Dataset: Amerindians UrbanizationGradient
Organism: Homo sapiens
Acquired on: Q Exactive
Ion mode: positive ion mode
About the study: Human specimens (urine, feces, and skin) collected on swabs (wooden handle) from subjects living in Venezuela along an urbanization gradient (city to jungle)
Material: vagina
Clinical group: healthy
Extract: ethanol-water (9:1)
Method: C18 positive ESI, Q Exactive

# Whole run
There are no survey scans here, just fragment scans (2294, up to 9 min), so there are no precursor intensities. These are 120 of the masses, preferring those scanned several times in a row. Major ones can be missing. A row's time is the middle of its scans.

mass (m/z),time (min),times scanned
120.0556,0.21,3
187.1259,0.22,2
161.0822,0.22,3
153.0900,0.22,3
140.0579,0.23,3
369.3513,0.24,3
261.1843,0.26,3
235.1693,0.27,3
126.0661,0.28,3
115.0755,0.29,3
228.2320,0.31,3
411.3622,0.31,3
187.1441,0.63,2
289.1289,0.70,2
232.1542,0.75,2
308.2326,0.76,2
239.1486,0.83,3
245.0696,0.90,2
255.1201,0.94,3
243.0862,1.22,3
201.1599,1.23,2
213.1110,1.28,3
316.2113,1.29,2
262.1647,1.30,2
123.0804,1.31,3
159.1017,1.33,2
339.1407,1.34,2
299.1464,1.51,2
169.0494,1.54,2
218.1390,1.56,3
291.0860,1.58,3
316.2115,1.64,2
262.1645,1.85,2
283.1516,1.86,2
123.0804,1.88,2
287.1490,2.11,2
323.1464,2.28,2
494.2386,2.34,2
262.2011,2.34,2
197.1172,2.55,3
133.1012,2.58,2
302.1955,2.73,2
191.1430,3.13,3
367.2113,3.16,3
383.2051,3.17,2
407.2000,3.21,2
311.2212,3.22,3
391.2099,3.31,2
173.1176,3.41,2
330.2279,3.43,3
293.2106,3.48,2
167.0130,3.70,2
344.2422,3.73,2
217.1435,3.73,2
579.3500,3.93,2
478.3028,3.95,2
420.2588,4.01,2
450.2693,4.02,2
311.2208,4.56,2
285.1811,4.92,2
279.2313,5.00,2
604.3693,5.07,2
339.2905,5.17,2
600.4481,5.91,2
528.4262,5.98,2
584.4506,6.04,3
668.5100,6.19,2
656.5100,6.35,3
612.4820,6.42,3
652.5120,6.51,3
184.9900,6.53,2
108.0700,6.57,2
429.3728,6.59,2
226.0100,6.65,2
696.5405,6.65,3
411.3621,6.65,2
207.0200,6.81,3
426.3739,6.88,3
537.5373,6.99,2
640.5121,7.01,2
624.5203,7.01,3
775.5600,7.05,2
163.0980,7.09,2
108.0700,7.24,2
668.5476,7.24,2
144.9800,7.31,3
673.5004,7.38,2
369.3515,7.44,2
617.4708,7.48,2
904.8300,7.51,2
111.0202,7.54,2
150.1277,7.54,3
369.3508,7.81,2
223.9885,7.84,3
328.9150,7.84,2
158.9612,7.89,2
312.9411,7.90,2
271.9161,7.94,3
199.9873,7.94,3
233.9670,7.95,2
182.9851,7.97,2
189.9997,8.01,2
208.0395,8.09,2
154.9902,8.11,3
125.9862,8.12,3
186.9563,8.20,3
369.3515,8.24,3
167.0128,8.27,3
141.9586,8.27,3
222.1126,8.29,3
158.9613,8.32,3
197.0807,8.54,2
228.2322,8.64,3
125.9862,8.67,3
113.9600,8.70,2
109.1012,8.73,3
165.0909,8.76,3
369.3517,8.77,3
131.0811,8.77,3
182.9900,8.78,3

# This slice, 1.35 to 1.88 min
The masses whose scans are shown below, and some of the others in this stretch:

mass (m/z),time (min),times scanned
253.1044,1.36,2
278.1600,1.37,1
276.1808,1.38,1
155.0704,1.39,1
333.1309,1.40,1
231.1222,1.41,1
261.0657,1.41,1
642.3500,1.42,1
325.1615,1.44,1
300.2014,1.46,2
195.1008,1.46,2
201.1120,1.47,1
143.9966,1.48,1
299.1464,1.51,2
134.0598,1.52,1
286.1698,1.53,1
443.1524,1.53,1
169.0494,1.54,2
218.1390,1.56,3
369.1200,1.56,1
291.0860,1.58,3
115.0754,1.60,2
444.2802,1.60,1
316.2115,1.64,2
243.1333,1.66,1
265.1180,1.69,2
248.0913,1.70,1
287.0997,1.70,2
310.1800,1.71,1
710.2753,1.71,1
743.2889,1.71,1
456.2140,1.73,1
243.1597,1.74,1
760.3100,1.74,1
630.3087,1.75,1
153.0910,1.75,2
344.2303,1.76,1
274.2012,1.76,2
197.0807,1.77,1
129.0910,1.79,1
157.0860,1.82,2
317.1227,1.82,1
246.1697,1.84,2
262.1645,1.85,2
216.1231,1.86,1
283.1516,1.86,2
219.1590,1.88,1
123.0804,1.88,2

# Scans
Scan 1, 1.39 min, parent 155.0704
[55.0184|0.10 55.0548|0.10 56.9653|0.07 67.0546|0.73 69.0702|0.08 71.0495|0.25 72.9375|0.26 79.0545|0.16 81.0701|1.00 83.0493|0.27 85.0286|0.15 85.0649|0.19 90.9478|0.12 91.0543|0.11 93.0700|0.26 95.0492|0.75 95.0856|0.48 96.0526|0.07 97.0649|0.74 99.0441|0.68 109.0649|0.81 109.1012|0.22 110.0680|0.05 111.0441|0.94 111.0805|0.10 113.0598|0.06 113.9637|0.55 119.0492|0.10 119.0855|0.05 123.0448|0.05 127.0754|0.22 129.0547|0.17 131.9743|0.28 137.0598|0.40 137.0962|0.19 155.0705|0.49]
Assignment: Ion formula C8H11O3+; adduct and structure open.

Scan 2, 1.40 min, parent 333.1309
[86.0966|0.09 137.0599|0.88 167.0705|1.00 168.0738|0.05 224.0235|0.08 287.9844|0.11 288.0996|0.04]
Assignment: Ion formula C18H21O6+; adduct and structure open.

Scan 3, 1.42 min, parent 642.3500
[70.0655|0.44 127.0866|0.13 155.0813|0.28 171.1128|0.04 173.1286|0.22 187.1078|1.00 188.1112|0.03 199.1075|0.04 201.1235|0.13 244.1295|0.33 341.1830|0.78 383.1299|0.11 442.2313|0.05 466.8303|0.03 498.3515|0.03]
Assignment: C28H48N7O10+; most likely C28H47N7O10 as [M+H]+. No structure assigned. Class: Polypeptides.
Chance of each structure for C28H47N7O10 [M+H]+:
  CC(NC(=O)C1CCCN1C(=O)CNC(=O)C1CCCN1C(=O)C(NC(=O)C(NC(=O)C(N)C(C)O)C(C)C)C(C)O)C(=O)O (in silico) 0.14
  something else 0.86

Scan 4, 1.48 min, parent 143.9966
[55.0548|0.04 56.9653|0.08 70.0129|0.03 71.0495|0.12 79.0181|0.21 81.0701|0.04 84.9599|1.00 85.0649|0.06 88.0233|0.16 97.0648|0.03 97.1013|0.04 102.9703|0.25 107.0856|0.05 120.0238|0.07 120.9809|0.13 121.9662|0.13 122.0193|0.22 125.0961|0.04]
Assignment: Reads as inorganic or metal-containing ion. This scan alone may not settle the call.

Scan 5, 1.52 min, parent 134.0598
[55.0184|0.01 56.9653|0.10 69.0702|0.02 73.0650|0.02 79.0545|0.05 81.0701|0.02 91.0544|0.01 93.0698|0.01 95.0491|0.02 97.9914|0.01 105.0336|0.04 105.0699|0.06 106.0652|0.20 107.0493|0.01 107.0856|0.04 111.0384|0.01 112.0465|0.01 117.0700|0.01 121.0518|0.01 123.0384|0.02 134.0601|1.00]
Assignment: Ion formula C8H8NO+; adduct and structure open.

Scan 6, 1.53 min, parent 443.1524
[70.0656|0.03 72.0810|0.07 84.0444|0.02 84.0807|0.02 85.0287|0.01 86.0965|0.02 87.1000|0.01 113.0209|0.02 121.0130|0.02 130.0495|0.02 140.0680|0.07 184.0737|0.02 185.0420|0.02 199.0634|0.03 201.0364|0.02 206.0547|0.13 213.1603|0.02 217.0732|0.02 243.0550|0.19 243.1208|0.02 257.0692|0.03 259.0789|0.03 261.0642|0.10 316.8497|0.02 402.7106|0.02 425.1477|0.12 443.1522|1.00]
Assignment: Low-mass fragments fit 130.0495 C5H8NO3+, 86.0965 C5H12N+, 84.0444 C4H6NO+, 72.0810 C4H10N+, 70.0656 C4H8N+.

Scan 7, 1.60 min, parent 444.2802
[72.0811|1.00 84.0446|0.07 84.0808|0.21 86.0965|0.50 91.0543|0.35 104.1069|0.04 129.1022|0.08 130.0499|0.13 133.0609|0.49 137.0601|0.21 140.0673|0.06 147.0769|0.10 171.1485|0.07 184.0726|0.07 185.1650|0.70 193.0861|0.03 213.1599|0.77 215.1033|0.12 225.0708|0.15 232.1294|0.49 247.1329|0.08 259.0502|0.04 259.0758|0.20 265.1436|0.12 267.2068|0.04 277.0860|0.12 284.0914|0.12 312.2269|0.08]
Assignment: C20H38N5O6+; most likely C20H37N5O6 as [M+H]+. No structure assigned.
Chance of each structure for C20H37N5O6 [M+H]+:
  CC(C)CC(N)C(=O)NC(C(=O)NC(C(=O)NC(CC(N)=O)C(=O)O)C(C)C)C(C)C (in silico) 0.11
  CC(C)CC(NC(=O)C(N)C(C)C)C(=O)NC(C(=O)NC(CC(N)=O)C(=O)O)C(C)C 0.04
  something else 0.85

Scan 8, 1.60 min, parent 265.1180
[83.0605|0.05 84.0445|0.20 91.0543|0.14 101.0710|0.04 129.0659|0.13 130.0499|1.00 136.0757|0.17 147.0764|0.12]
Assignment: Phenylacetylglutamine, C13H16N2O4, [M+H]+, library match (level 2). SMILES NC(=O)CCC(NC(=O)Cc1ccccc1)C(=O)O Stereochemistry is not determined. Class: Organic acids and derivatives / Carboxylic acids and derivatives.

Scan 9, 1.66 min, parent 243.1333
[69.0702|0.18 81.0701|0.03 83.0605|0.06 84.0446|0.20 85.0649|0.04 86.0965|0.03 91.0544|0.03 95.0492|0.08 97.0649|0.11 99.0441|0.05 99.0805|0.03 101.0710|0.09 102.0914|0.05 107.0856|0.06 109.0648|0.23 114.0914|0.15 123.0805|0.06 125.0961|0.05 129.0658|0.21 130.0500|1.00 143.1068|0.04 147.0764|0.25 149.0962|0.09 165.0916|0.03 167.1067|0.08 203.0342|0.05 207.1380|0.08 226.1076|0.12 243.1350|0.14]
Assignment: Neutral losses: NH3 to 226.1076, C5H7NO3 to 114.0914. C11H19N2O4+; most likely C11H18N2O4 as [M+H]+. No structure assigned. Class: Carboxylic acids and derivatives.

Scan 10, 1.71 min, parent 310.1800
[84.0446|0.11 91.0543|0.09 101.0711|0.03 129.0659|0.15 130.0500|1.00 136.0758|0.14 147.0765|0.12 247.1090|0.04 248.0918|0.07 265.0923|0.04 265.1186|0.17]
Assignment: Ion formula probably C20H24NO2+. This scan alone may not settle the call. Some main peaks are unassigned, so the spectrum may be mixed.

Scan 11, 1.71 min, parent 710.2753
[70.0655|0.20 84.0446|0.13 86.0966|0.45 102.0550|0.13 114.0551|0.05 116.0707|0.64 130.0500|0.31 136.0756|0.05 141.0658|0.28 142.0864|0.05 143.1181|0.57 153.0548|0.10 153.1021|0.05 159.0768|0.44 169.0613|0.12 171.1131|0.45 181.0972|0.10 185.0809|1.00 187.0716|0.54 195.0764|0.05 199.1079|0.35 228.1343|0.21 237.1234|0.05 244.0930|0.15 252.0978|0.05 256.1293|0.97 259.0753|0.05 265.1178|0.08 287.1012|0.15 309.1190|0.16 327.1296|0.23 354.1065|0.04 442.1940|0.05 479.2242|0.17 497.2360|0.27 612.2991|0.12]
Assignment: Neutral losses: H3PO4 to 612.2991. Low-mass fragments fit 171.1131 C8H15N2O2+, 159.0768 C6H11N2O3+, 143.1181 C7H15N2O+, 116.0707 C5H10NO2+, 86.0966 C5H12N+. Commonly read as 86.0966 (leucine or isoleucine immonium), though other structures fit. Candidate ion formulas, none certain: C32H44N3O15+, score 0.08.

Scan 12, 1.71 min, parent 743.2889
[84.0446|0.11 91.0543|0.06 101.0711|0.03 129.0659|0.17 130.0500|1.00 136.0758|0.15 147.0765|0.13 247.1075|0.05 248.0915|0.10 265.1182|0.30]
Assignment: Low-mass fragments fit 147.0765 C5H11N2O3+, 136.0758 C8H10NO+, 130.0500 C5H8NO3+, 129.0659 C5H9N2O2+, 84.0446 C4H6NO+. Commonly read as 136.0758 (tyrosine immonium), though other structures fit. Candidate ion formulas, none certain: C30H51N2O17S+, score 0.48; C25H51N4O19S+, score 0.47.

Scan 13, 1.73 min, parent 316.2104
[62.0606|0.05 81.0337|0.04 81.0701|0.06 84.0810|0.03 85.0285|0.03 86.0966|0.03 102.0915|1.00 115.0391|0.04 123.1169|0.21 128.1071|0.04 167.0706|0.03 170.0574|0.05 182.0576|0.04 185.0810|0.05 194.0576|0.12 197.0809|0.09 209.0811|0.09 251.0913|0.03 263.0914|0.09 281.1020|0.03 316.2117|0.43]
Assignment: C16H30NO5+; most likely C16H29NO5 as [M+H]+. No structure assigned.
Chance of each structure for C16H29NO5 [M+H]+:
  COC(=O)CCC(=O)OCCN1C(C)(C)CC(O)CC1(C)C 0.13
  something else 0.87

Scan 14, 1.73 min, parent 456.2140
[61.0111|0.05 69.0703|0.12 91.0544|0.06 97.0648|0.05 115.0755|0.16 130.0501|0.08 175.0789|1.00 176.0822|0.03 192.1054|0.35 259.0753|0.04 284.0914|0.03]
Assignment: Low-mass fragments fit 130.0501 C5H8NO3+, 115.0755 C6H11O2+, 97.0648 C6H9O+, 91.0544 C7H7+, 69.0703 C5H9+.

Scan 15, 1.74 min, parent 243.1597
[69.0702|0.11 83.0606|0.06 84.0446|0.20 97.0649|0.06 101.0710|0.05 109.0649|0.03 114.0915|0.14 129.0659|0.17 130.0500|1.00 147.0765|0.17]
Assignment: Ion formula probably C13H23O4+. This scan alone may not settle the call. Some main peaks are unassigned, so the spectrum may be mixed.

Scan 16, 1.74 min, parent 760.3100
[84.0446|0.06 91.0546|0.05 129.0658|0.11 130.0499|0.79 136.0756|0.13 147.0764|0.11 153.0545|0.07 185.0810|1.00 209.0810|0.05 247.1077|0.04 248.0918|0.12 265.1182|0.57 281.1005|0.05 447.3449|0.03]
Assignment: Low-mass fragments fit 147.0764 C5H11N2O3+, 130.0499 C5H8NO3+, 129.0658 C5H9N2O2+, 91.0546 C7H7+, 84.0446 C4H6NO+.

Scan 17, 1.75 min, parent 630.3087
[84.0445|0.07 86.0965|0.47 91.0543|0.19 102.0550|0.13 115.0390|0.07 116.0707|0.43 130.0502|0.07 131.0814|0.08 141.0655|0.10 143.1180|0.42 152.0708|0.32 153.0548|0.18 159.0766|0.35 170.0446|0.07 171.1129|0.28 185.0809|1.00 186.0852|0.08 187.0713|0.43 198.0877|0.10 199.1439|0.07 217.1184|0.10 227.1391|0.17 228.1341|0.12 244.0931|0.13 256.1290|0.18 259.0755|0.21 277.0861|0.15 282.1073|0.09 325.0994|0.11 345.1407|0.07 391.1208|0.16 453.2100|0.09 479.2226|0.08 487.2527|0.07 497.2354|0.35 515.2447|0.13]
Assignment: C26H44N7O11+; most likely C26H43N7O11 as [M+H]+. No structure assigned. Class: Polypeptides.

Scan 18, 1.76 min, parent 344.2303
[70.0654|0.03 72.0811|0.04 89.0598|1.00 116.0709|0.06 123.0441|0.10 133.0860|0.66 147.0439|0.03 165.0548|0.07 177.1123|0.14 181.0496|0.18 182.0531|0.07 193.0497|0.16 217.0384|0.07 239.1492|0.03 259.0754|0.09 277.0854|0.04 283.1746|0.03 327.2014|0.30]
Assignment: Likely heptaethylene glycol, OCCOCCOCCOCCOCCOCCOCCO (C14H30O8, [M+NH4]+).
Chance of each structure for C14H30O8 [M+NH4]+:
  heptaethylene glycol, OCCOCCOCCOCCOCCOCCOCCO 0.79
  something else 0.21

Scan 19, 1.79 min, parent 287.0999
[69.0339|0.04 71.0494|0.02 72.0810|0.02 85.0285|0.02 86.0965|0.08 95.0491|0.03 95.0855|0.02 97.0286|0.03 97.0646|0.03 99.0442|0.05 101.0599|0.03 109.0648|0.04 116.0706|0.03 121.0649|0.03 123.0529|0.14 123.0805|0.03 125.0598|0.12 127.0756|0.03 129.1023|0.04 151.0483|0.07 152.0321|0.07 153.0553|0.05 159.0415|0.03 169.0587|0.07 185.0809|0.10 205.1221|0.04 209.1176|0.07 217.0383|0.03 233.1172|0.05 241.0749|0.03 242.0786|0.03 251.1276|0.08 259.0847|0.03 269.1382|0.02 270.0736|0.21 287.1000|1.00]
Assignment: Appears at about the same time as scan 8, and together they fit one molecule, C13H16N2O4, as [M+H]+ there and [M+Na]+ here. Neutral losses: NH3 to 270.0736, CH3NO to 242.0786. [M+Na]+ of C13H16N2O4; probably Phenylacetylglutamine, NC(=O)CCC(NC(=O)Cc1ccccc1)C(=O)O or a near isomer. Class: Carboxylic acids and derivatives.
Chance of each structure for C13H16N2O4 [M+Na]+:
  Phenylacetylglutamine, NC(=O)CCC(NC(=O)Cc1ccccc1)C(=O)O 0.33
  something else 0.67

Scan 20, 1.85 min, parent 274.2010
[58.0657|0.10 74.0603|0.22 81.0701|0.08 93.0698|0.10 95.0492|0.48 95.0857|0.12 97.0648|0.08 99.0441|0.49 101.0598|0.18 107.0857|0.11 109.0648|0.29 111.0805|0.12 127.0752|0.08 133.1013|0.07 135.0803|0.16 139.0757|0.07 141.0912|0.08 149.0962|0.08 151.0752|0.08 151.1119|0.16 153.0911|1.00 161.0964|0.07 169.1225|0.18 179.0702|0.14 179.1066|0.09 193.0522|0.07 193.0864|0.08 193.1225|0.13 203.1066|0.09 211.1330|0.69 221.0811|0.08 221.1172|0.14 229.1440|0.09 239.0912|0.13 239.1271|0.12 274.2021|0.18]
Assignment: Ion formula C14H28NO4+; adduct and structure open. This scan alone may not settle the call.

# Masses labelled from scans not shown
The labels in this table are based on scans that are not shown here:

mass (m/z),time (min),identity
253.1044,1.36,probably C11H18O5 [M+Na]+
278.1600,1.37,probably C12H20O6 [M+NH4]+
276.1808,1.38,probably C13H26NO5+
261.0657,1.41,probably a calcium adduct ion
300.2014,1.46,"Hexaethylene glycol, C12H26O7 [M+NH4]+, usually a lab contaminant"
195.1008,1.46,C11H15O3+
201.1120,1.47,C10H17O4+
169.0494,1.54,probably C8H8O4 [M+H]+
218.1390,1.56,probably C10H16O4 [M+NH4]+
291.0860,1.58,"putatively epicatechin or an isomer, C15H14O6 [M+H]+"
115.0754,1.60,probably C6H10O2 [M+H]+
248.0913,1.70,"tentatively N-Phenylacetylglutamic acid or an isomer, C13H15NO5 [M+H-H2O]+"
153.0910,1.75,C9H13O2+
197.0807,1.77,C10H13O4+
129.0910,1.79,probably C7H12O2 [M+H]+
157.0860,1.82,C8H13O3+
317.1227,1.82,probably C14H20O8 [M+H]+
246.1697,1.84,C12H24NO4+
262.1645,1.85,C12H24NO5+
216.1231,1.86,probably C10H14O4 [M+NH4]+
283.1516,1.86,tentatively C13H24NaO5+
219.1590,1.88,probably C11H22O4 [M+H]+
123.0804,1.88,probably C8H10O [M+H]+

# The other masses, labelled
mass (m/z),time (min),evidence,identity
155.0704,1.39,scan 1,C8H11O3+
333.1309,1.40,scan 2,C18H21O6+
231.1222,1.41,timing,probably [M+H]+ of the molecule that gives 253.1044 (C11H18O5)
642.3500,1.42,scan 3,probably C28H47N7O10 [M+H]+
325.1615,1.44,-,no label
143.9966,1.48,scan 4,probably an inorganic or metal-containing ion
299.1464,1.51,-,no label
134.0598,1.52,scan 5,C8H8NO+
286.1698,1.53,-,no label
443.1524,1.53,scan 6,no label
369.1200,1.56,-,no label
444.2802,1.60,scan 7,probably C20H37N5O6 [M+H]+
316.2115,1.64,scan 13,probably C16H29NO5 [M+H]+
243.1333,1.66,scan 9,probably C11H18N2O4 [M+H]+
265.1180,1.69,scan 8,"putatively Phenylacetylglutamine, C13H16N2O4 [M+H]+"
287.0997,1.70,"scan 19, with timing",probably [M+Na]+ of the molecule that gives 265.1180 (putatively Phenylacetylglutamine)
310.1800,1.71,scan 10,tentatively C20H24NO2+ (the spectrum may be mixed)
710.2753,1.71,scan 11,no label
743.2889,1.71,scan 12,no label
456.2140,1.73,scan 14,no label
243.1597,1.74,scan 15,tentatively C13H23O4+ (the spectrum may be mixed)
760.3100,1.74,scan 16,no label
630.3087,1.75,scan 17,probably C26H43N7O11 [M+H]+
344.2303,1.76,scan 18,"likely heptaethylene glycol, C14H30O8 [M+NH4]+, usually a lab contaminant"
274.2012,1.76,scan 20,probably C14H28NO4+

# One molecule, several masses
- At 1.36 min, 2 masses probably come from one molecule, C11H18O5: 253.1044 [M+Na]+ and 231.1222 [M+H]+.
- At 1.69 min, 2 masses probably come from one molecule, putatively Phenylacetylglutamine (C13H16N2O4): 265.1180 [M+H]+ and 287.0997 [M+Na]+.